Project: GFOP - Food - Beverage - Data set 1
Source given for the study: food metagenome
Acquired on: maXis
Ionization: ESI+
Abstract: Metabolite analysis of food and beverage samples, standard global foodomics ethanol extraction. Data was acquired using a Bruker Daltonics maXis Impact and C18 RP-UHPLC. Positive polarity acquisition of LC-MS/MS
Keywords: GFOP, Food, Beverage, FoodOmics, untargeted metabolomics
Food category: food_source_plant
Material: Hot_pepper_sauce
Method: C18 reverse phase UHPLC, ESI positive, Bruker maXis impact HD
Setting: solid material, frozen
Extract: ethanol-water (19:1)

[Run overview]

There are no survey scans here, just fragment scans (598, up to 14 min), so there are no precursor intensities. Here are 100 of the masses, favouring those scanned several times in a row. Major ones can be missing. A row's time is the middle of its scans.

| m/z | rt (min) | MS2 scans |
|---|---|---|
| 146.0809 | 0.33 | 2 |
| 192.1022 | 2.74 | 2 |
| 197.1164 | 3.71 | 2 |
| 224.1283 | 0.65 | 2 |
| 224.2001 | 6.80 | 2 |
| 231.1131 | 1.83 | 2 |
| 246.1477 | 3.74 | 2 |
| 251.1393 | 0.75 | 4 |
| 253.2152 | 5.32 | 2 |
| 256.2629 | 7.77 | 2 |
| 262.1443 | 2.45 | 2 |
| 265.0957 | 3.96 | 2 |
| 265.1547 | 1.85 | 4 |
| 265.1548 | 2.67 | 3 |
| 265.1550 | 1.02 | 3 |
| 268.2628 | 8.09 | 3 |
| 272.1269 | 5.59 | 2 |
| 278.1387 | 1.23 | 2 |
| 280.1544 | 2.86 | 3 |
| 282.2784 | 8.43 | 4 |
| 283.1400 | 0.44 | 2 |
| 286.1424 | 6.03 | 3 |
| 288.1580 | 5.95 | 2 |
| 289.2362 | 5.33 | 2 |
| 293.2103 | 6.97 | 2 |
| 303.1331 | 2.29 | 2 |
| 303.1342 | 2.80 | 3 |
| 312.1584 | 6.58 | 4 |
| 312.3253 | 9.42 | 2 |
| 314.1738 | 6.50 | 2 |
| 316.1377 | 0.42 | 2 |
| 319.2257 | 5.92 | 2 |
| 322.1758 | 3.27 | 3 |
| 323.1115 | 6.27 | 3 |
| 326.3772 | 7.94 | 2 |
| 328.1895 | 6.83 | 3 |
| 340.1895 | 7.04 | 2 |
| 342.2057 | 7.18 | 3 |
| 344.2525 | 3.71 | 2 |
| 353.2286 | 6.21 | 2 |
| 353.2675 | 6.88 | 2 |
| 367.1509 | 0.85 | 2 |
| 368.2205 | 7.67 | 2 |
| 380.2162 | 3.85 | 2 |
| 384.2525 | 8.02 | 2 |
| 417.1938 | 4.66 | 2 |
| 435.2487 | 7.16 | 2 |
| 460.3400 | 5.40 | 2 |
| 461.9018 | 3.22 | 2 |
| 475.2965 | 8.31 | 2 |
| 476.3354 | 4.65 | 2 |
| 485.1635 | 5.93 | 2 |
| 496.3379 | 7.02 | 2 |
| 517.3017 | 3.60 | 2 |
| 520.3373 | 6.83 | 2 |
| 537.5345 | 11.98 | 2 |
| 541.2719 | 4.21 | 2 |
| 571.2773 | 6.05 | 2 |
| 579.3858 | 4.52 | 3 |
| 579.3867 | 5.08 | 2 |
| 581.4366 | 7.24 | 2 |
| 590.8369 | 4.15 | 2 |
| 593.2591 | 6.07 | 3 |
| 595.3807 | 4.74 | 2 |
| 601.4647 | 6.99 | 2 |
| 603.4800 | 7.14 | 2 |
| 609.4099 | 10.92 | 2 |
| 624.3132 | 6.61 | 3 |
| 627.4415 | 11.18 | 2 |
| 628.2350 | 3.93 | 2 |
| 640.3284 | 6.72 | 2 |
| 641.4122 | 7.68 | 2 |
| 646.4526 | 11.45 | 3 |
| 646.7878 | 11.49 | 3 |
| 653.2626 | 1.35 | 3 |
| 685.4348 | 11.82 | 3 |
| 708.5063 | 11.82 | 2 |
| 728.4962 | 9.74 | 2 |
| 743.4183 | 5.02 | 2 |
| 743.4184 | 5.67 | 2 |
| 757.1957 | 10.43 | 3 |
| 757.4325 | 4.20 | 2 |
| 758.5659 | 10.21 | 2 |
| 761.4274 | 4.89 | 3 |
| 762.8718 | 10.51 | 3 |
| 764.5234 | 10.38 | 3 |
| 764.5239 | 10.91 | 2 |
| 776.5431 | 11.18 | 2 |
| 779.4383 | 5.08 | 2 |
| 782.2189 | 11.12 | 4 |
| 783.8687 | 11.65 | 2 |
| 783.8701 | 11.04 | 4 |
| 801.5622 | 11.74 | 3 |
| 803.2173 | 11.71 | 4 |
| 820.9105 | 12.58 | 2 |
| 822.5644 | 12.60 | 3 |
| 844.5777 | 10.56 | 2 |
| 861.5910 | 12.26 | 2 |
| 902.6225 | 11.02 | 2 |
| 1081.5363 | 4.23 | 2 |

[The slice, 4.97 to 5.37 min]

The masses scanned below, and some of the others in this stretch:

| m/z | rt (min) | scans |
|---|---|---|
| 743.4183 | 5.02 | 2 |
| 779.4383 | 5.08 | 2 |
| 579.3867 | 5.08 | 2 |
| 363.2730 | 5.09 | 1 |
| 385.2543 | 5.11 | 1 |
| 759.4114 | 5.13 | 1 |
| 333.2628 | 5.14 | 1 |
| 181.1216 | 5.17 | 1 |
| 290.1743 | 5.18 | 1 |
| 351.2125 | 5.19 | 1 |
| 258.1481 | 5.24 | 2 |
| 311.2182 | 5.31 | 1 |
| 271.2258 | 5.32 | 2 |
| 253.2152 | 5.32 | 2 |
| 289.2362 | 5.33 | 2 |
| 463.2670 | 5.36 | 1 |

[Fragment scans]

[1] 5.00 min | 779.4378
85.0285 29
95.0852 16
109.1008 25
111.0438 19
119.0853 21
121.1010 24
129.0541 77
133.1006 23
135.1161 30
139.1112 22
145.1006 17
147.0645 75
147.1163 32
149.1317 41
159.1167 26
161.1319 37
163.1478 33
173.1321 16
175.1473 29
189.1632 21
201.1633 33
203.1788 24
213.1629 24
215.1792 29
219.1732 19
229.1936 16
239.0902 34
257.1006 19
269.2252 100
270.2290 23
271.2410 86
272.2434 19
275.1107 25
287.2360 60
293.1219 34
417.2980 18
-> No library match. No formula scored well. Low-mass fragments fit 173.1321 C13H17+, 163.1478 C12H19+, 161.1319 C12H17+, 159.1167 C12H15+, 149.1317 C11H17+, 147.1163 C11H15+, 145.1006 C11H13+, 135.1161 C10H15+, 133.1006 C10H13+, 121.1010 C9H13+, 119.0853 C9H11+, 109.1008 C8H13+, 95.0852 C7H11+, 85.0285 C4H5O2+.

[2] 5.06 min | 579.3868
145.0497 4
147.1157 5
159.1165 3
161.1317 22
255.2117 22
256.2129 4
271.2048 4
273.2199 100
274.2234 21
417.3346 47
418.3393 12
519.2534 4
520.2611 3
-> [M+H]+ of C33H54O8; probably Timosaponin a1, CC1CCC2(OC1)OC1CC3C4CCC5CC(OC6OC(CO)C(O)C(O)C6O)CCC5(C)C4CCC3(C)C1C2C or a near isomer. Confidence 0.71.
Assigned peaks:
- 417.3346 C27H45O3+
- 273.2199 C19H29O+
- 271.2048 C19H27O+
- 161.1317 C12H17+
- 147.1157 C11H15+
- 145.0497 C6H9O4+
Ranked candidates:
- 0.20 Timosaponin a1, CC1CCC2(OC1)OC1CC3C4CCC5CC(OC6OC(CO)C(O)C(O)C6O)CCC5(C)C4CCC3(C)C1C2C as [M+H]+
- 0.07 Asparagoside B, CC(CCC1(O)OC2CC3C4CCC5CC(O)CCC5(C)C4CCC3(C)C2C1C)COC1OC(CO)C(O)C(O)C1O as [M+H-H2O]+
- 0.73 not listed

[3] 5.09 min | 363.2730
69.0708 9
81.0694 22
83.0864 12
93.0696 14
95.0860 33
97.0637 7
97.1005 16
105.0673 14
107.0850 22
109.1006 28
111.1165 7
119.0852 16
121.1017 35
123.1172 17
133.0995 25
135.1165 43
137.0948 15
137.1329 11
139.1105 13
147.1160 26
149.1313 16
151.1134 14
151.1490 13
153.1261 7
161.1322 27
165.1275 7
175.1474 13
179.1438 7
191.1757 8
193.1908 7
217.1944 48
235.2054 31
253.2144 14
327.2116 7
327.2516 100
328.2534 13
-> Probably MG 16:0;O2, C19H38O6, as [M+H]+. Confidence 0.74.
Assigned peaks:
- 327.2516 C19H35O4+
- 253.2144 C16H29O2+
- 235.2054 C16H27O+
- 217.1944 C16H25+
- 175.1474 C13H19+
- 165.1275 C11H17O+
- 161.1322 C12H17+
- 153.1261 C10H17O+
- 149.1313 C11H17+
- 147.1160 C11H15+
- 139.1105 C9H15O+
- 137.1329 C10H17+
- 137.0948 C9H13O+
- 135.1165 C10H15+
- 123.1172 C9H15+
- 121.1017 C9H13+
- 119.0852 C9H11+
- 111.1165 C8H15+
- 109.1006 C8H13+
- 107.0850 C8H11+
- 97.1005 C7H13+
- 97.0637 C6H9O+
- 95.0860 C7H11+
- 93.0696 C7H9+
- 81.0694 C6H9+

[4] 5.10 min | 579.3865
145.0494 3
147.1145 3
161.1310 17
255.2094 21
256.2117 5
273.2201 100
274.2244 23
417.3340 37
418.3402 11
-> [M+H]+ of C33H54O8; probably Timosaponin a1, CC1CCC2(OC1)OC1CC3C4CCC5CC(OC6OC(CO)C(O)C(O)C6O)CCC5(C)C4CCC3(C)C1C2C or a near isomer. Confidence 0.72.
Assigned peaks:
- 417.3340 C27H45O3+
- 273.2201 C19H29O+
- 255.2094 C19H27+
Ranked candidates:
- 0.20 Timosaponin a1, CC1CCC2(OC1)OC1CC3C4CCC5CC(OC6OC(CO)C(O)C(O)C6O)CCC5(C)C4CCC3(C)C1C2C as [M+H]+
- 0.07 Asparagoside B, CC(CCC1(O)OC2CC3C4CCC5CC(O)CCC5(C)C4CCC3(C)C2C1C)COC1OC(CO)C(O)C(O)C1O as [M+H-H2O]+
- 0.73 not listed

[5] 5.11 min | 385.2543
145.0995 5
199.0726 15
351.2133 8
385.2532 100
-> Appears at about the same time as scan 3, and the two masses fit one molecule, C19H38O6, as [M+H]+ there and [M+Na]+ here. A weak lead: MG 16:0;O2, C19H38O6, [M+Na]+. This ion alone may not settle the call. Confidence 0.69.

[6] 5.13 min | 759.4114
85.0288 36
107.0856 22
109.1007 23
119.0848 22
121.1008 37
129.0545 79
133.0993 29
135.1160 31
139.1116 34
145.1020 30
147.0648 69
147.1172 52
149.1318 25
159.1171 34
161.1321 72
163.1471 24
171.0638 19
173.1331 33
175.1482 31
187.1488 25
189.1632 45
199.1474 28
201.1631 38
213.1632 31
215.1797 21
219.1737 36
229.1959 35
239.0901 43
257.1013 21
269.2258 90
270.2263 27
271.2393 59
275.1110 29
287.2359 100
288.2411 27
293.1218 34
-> Ion C38H63O15+, likely [M+H]+ of C38H62O15; structure open. Confidence 0.81. Class: Prenol lipids.
Assigned peaks:
- 293.1218 C12H21O8+
- 287.2359 C20H31O+
- 275.1110 C12H19O7+
- 269.2258 C20H29+
- 257.1013 C12H17O6+
- 239.0901 C12H15O5+
- 219.1737 C15H23O+
- 215.1797 C16H23+
- 213.1632 C16H21+
- 201.1631 C15H21+
- 199.1474 C15H19+
- 189.1632 C14H21+
- 175.1482 C13H19+
- 171.0638 C8H11O4+
- 163.1471 C12H19+
- 161.1321 C12H17+
- 159.1171 C12H15+
- 149.1318 C11H17+
- 147.1172 C11H15+
- 147.0648 C6H11O4+
- 139.1116 C9H15O+
- 135.1160 C10H15+
- 129.0545 C6H9O3+
- 121.1008 C9H13+
- 119.0848 C9H11+
- 109.1007 C8H13+
- 107.0856 C8H11+
- 85.0288 C4H5O2+

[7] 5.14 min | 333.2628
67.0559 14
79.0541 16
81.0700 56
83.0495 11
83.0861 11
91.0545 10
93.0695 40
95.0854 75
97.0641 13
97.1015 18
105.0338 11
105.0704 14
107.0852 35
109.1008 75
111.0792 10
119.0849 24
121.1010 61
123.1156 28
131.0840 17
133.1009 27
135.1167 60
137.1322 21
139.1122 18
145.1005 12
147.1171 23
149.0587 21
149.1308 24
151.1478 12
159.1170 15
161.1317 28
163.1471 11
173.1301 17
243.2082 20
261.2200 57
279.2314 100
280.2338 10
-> Level 3: related to the [M+H]+ ion of 13,14-dihydro Prostaglandin F1-alpha, CCCCCC(O)CCC1C(O)CC(O)C1CCCCCCC(=O)O, with -C2H2 (-26.0157 Da). (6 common, 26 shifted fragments) Likely C18H36O5, observed as [M+H]+. Treat the relationship as a lead only.
Assigned peaks:
- 279.2314 C18H31O2+
- 261.2200 C18H29O+
- 163.1471 C12H19+
- 161.1317 C12H17+
- 159.1170 C12H15+
- 151.1478 C11H19+
- 147.1171 C11H15+
- 145.1005 C11H13+
- 137.1322 C10H17+
- 135.1167 C10H15+
- 133.1009 C10H13+
- 123.1156 C9H15+
- 121.1010 C9H13+
- 119.0849 C9H11+
- 109.1008 C8H13+
- 107.0852 C8H11+
- 105.0704 C8H9+
- 97.1015 C7H13+
- 95.0854 C7H11+
- 93.0695 C7H9+
- 91.0545 C7H7+
- 83.0861 C6H11+
- 81.0700 C6H9+
- 79.0541 C6H7+

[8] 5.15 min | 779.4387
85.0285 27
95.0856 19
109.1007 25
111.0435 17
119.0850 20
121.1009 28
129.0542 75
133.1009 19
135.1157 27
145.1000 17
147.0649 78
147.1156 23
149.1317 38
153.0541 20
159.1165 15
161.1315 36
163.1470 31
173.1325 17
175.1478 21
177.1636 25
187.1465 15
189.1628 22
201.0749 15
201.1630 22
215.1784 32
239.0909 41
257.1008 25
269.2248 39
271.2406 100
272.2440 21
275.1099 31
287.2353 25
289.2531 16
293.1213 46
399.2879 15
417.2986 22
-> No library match. No formula scored well. Low-mass fragments fit 173.1325 C13H17+, 163.1470 C12H19+, 161.1315 C12H17+, 159.1165 C12H15+, 149.1317 C11H17+, 147.1156 C11H15+, 145.1000 C11H13+, 135.1157 C10H15+, 133.1009 C10H13+, 121.1009 C9H13+, 119.0850 C9H11+, 109.1007 C8H13+, 95.0856 C7H11+, 85.0285 C4H5O2+.

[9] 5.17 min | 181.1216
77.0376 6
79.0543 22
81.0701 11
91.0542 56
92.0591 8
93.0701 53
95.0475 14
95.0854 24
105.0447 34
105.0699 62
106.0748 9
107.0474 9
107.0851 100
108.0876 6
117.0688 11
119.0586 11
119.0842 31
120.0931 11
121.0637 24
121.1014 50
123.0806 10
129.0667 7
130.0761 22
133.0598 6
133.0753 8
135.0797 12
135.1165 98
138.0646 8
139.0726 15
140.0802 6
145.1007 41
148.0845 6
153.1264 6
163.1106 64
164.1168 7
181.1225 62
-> [M+H]+ of C11H16O2, probably Dihydroactinidiolide, CC1(C)CCCC2(C)OC(=O)C=C12. Confidence 0.80.
Assigned peaks:
- 181.1225 precursor
- 163.1106 C11H15O+
- 153.1264 C10H17O+
- 145.1007 C11H13+
- 135.1165 C10H15+
- 135.0797 C9H11O+
- 123.0806 C8H11O+
- 121.1014 C9H13+
- 121.0637 C8H9O+
- 120.0931 C9H12+•
- 119.0842 C9H11+
- 117.0688 C9H9+
- 107.0851 C8H11+
- 105.0699 C8H9+
- 95.0854 C7H11+
- 93.0701 C7H9+
- 91.0542 C7H7+
- 81.0701 C6H9+
- 79.0543 C6H7+
- 77.0376 C6H5+
Ranked candidates for C11H16O2 [M+H]+:
- 0.80 Dihydroactinidiolide, CC1(C)CCCC2(C)OC(=O)C=C12
- 0.20 not listed

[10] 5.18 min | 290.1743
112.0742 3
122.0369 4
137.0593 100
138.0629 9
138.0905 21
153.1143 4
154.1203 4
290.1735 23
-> The ion is C17H24NO3+. Confidence 0.99. Class: Phenols.
Assigned peaks:
- 290.1735 precursor
- 138.0905 C8H12NO+
- 137.0593 C8H9O2+

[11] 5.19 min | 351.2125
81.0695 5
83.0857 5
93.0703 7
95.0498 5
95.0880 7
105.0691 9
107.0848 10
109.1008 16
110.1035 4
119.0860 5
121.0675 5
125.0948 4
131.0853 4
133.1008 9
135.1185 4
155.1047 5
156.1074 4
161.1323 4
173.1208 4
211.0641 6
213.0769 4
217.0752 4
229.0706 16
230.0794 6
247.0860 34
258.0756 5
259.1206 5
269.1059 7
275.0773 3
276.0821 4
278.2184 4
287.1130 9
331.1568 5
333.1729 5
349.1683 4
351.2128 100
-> Ion formula probably C18H32NaO5+. A better scan would help confirm this.

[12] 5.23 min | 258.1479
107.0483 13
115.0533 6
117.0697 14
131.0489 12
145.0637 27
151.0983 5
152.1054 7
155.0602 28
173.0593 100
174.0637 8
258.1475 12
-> The ion is C16H20NO2+. Confidence 1.00.
Assigned peaks:
- 258.1475 precursor
- 173.0593 C11H9O2+
- 145.0637 C10H9O+
- 131.0489 C9H7O+
- 117.0697 C9H9+
- 115.0533 C9H7+
- 107.0483 C7H7O+

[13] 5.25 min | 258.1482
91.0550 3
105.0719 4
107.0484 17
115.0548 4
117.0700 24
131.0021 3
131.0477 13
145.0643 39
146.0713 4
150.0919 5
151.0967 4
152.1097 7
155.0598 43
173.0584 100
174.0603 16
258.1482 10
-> The ion is C16H20NO2+. Confidence 1.00.
Assigned peaks:
- 258.1482 precursor
- 173.0584 C11H9O2+
- 150.0919 C9H12NO+
- 145.0643 C10H9O+
- 117.0700 C9H9+
- 115.0548 C9H7+
- 107.0484 C7H7O+

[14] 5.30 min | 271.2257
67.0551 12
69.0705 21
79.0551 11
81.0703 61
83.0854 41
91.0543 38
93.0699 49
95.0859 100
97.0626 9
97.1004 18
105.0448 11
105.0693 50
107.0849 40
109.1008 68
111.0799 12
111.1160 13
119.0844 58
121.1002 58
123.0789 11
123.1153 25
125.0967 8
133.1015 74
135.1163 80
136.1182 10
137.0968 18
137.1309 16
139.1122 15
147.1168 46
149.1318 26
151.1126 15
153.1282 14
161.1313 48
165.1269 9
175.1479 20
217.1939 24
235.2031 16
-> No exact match. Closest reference: 11-deoxy Prostaglandin F1-beta, CCCCCC(O)C=CC1CCC(O)C1CCCCCCC(=O)O ([M+H]+ 341.2686), shifted by -70.0419 (-C4H6O). (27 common, 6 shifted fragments) Ion C16H31O3+, neutral C16H30O3. The scaffold is a hypothesis.
Assigned peaks:
- 217.1939 C16H25+
- 175.1479 C13H19+
- 149.1318 C11H17+
- 147.1168 C11H15+
- 135.1163 C10H15+
- 133.1015 C10H13+
- 125.0967 C8H13O+
- 121.1002 C9H13+
- 119.0844 C9H11+
- 109.1008 C8H13+
- 107.0849 C8H11+
- 105.0693 C8H9+
- 97.1004 C7H13+
- 95.0859 C7H11+
- 93.0699 C7H9+
- 91.0543 C7H7+
- 83.0854 C6H11+
- 81.0703 C6H9+
- 69.0705 C5H9+

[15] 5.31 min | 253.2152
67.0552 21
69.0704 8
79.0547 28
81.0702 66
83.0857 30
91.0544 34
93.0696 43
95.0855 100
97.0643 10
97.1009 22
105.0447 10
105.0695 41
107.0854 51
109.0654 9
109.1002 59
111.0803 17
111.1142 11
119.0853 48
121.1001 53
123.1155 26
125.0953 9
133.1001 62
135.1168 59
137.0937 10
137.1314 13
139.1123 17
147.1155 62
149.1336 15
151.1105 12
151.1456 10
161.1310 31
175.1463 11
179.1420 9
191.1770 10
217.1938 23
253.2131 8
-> Elutes with scan 14, and together they fit one molecule, C16H30O3, as [M+H]+ there and [M+H-H2O]+ here. The ion is then C16H29O2+.
Assigned peaks:
- 253.2131 precursor
- 217.1938 C16H25+
- 179.1420 C12H19O+
- 151.1105 C10H15O+
- 139.1123 C9H15O+
- 137.1314 C10H17+
- 135.1168 C10H15+
- 133.1001 C10H13+
- 125.0953 C8H13O+
- 123.1155 C9H15+
- 121.1001 C9H13+
- 119.0853 C9H11+
- 111.0803 C7H11O+
- 109.1002 C8H13+
- 109.0654 C7H9O+
- 107.0854 C8H11+
- 105.0695 C8H9+
- 97.1009 C7H13+
- 97.0643 C6H9O+
- 95.0855 C7H11+
- 93.0696 C7H9+
- 91.0544 C7H7+
- 83.0857 C6H11+
- 81.0702 C6H9+
- 79.0547 C6H7+
- 69.0704 C5H9+

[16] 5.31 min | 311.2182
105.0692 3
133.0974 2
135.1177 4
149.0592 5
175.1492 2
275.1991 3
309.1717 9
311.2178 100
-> The ion is C16H32NaO4+. This ion alone may not settle the call.

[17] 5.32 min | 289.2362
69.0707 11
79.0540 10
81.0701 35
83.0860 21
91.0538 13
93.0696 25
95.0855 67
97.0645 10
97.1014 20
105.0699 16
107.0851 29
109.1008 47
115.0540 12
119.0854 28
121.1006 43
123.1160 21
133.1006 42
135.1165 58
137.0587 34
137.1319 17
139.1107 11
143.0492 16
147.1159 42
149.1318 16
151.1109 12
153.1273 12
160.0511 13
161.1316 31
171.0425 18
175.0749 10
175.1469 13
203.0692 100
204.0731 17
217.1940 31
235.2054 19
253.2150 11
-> The ion is C16H33O4+. Confidence 1.00.
Assigned peaks:
- 253.2150 C16H29O2+
- 235.2054 C16H27O+
- 217.1940 C16H25+
- 175.1469 C13H19+
- 153.1273 C10H17O+
- 151.1109 C10H15O+
- 149.1318 C11H17+
- 147.1159 C11H15+
- 139.1107 C9H15O+
- 137.1319 C10H17+
- 135.1165 C10H15+
- 133.1006 C10H13+
- 123.1160 C9H15+
- 121.1006 C9H13+
- 119.0854 C9H11+
- 109.1008 C8H13+
- 107.0851 C8H11+
- 105.0699 C8H9+
- 97.1014 C7H13+
- 97.0645 C6H9O+
- 95.0855 C7H11+
- 93.0696 C7H9+
- 91.0538 C7H7+
- 83.0860 C6H11+
- 81.0701 C6H9+
- 79.0540 C6H7+

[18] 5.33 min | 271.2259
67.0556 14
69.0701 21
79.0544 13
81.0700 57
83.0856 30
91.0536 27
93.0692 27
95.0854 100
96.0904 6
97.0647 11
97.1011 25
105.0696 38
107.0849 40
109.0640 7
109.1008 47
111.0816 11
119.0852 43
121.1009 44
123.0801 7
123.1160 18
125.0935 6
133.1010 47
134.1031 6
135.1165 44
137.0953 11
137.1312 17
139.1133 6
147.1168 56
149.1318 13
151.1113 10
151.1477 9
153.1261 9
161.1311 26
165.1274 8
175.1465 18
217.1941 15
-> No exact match. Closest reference: FA 18:2;O ([M+H]+ 297.2424), shifted by -26.0157 (-C2H2). (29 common, 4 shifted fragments) Likely C16H30O3, observed as [M+H]+. Reads as C2H2 fewer. Treat the relationship as a lead only.
Assigned peaks:
- 217.1941 C16H25+
- 153.1261 C10H17O+
- 149.1318 C11H17+
- 147.1168 C11H15+
- 137.1312 C10H17+
- 135.1165 C10H15+
- 133.1010 C10H13+
- 123.1160 C9H15+
- 121.1009 C9H13+
- 119.0852 C9H11+
- 109.1008 C8H13+
- 109.0640 C7H9O+
- 107.0849 C8H11+
- 105.0696 C8H9+
- 97.1011 C7H13+
- 97.0647 C6H9O+
- 95.0854 C7H11+
- 93.0692 C7H9+
- 91.0536 C7H7+
- 83.0856 C6H11+
- 81.0700 C6H9+
- 79.0544 C6H7+
- 69.0701 C5H9+

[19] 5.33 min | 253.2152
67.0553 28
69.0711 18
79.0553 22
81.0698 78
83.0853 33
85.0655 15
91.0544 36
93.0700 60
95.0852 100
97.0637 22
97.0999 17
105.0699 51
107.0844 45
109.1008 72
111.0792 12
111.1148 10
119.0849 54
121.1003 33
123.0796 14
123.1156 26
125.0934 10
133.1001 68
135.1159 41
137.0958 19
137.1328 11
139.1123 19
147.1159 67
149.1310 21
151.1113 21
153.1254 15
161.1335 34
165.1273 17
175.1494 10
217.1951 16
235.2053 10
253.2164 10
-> Appears at about the same time as scan 14, and the two masses fit one molecule, C16H30O3, as [M+H]+ there and [M+H-H2O]+ here. That would make the ion C16H29O2+.
Assigned peaks:
- 253.2164 precursor
- 235.2053 C16H27O+
- 217.1951 C16H25+
- 165.1273 C11H17O+
- 151.1113 C10H15O+
- 139.1123 C9H15O+
- 137.1328 C10H17+
- 137.0958 C9H13O+
- 135.1159 C10H15+
- 133.1001 C10H13+
- 123.1156 C9H15+
- 123.0796 C8H11O+
- 121.1003 C9H13+
- 119.0849 C9H11+
- 111.0792 C7H11O+
- 109.1008 C8H13+
- 107.0844 C8H11+
- 105.0699 C8H9+
- 97.0637 C6H9O+
- 95.0852 C7H11+
- 93.0700 C7H9+
- 91.0544 C7H7+
- 83.0853 C6H11+
- 81.0698 C6H9+

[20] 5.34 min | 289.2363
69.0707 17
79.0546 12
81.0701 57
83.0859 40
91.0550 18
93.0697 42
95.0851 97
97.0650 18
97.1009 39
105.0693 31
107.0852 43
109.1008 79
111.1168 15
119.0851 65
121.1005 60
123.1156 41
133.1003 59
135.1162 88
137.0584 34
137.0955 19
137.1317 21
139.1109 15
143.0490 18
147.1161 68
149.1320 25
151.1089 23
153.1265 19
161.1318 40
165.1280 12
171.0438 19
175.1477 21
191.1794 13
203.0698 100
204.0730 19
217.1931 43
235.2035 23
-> The ion is C16H33O4+. Confidence 1.00.
Assigned peaks:
- 191.1794 C14H23+
- 175.1477 C13H19+
- 153.1265 C10H17O+
- 149.1320 C11H17+
- 147.1161 C11H15+
- 139.1109 C9H15O+
- 137.1317 C10H17+
- 137.0955 C9H13O+
- 135.1162 C10H15+
- 133.1003 C10H13+
- 123.1156 C9H15+
- 121.1005 C9H13+
- 119.0851 C9H11+
- 111.1168 C8H15+
- 109.1008 C8H13+
- 107.0852 C8H11+
- 105.0693 C8H9+
- 97.1009 C7H13+
- 97.0650 C6H9O+
- 95.0851 C7H11+
- 93.0697 C7H9+
- 83.0859 C6H11+
- 81.0701 C6H9+
- 79.0546 C6H7+

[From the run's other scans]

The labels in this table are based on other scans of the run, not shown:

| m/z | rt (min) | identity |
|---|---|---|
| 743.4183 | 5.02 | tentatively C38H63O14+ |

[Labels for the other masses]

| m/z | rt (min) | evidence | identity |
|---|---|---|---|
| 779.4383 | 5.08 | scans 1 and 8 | no label |
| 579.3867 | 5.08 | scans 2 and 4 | likely Timosaponin a1 or an isomer, C33H54O8 [M+H]+ |
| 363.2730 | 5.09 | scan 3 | likely MG 16:0;O2, C19H38O6 [M+H]+ |
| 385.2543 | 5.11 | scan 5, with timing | probably [M+Na]+ of the molecule that gives 363.2730 (likely MG 16:0;O2) |
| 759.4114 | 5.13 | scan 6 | probably C38H62O15 [M+H]+ |
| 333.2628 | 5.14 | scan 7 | probably C18H36O5 [M+H]+ |
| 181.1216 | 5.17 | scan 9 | likely Dihydroactinidiolide, C11H16O2 [M+H]+ |
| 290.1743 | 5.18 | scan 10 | C17H24NO3+ |
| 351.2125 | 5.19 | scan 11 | tentatively C18H32NaO5+ |
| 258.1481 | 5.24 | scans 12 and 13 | C16H20NO2+ |
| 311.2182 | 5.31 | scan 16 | probably C16H32NaO4+ |
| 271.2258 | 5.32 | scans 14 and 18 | probably C16H30O3 [M+H]+ |
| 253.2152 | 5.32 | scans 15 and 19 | C16H29O2+ |
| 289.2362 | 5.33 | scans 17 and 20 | C16H33O4+ |
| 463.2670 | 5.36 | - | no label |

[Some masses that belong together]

- At 5.09 min, 2 masses probably come from one molecule, likely MG 16:0;O2 (C19H38O6): 363.2730 [M+H]+ and 385.2543 [M+Na]+.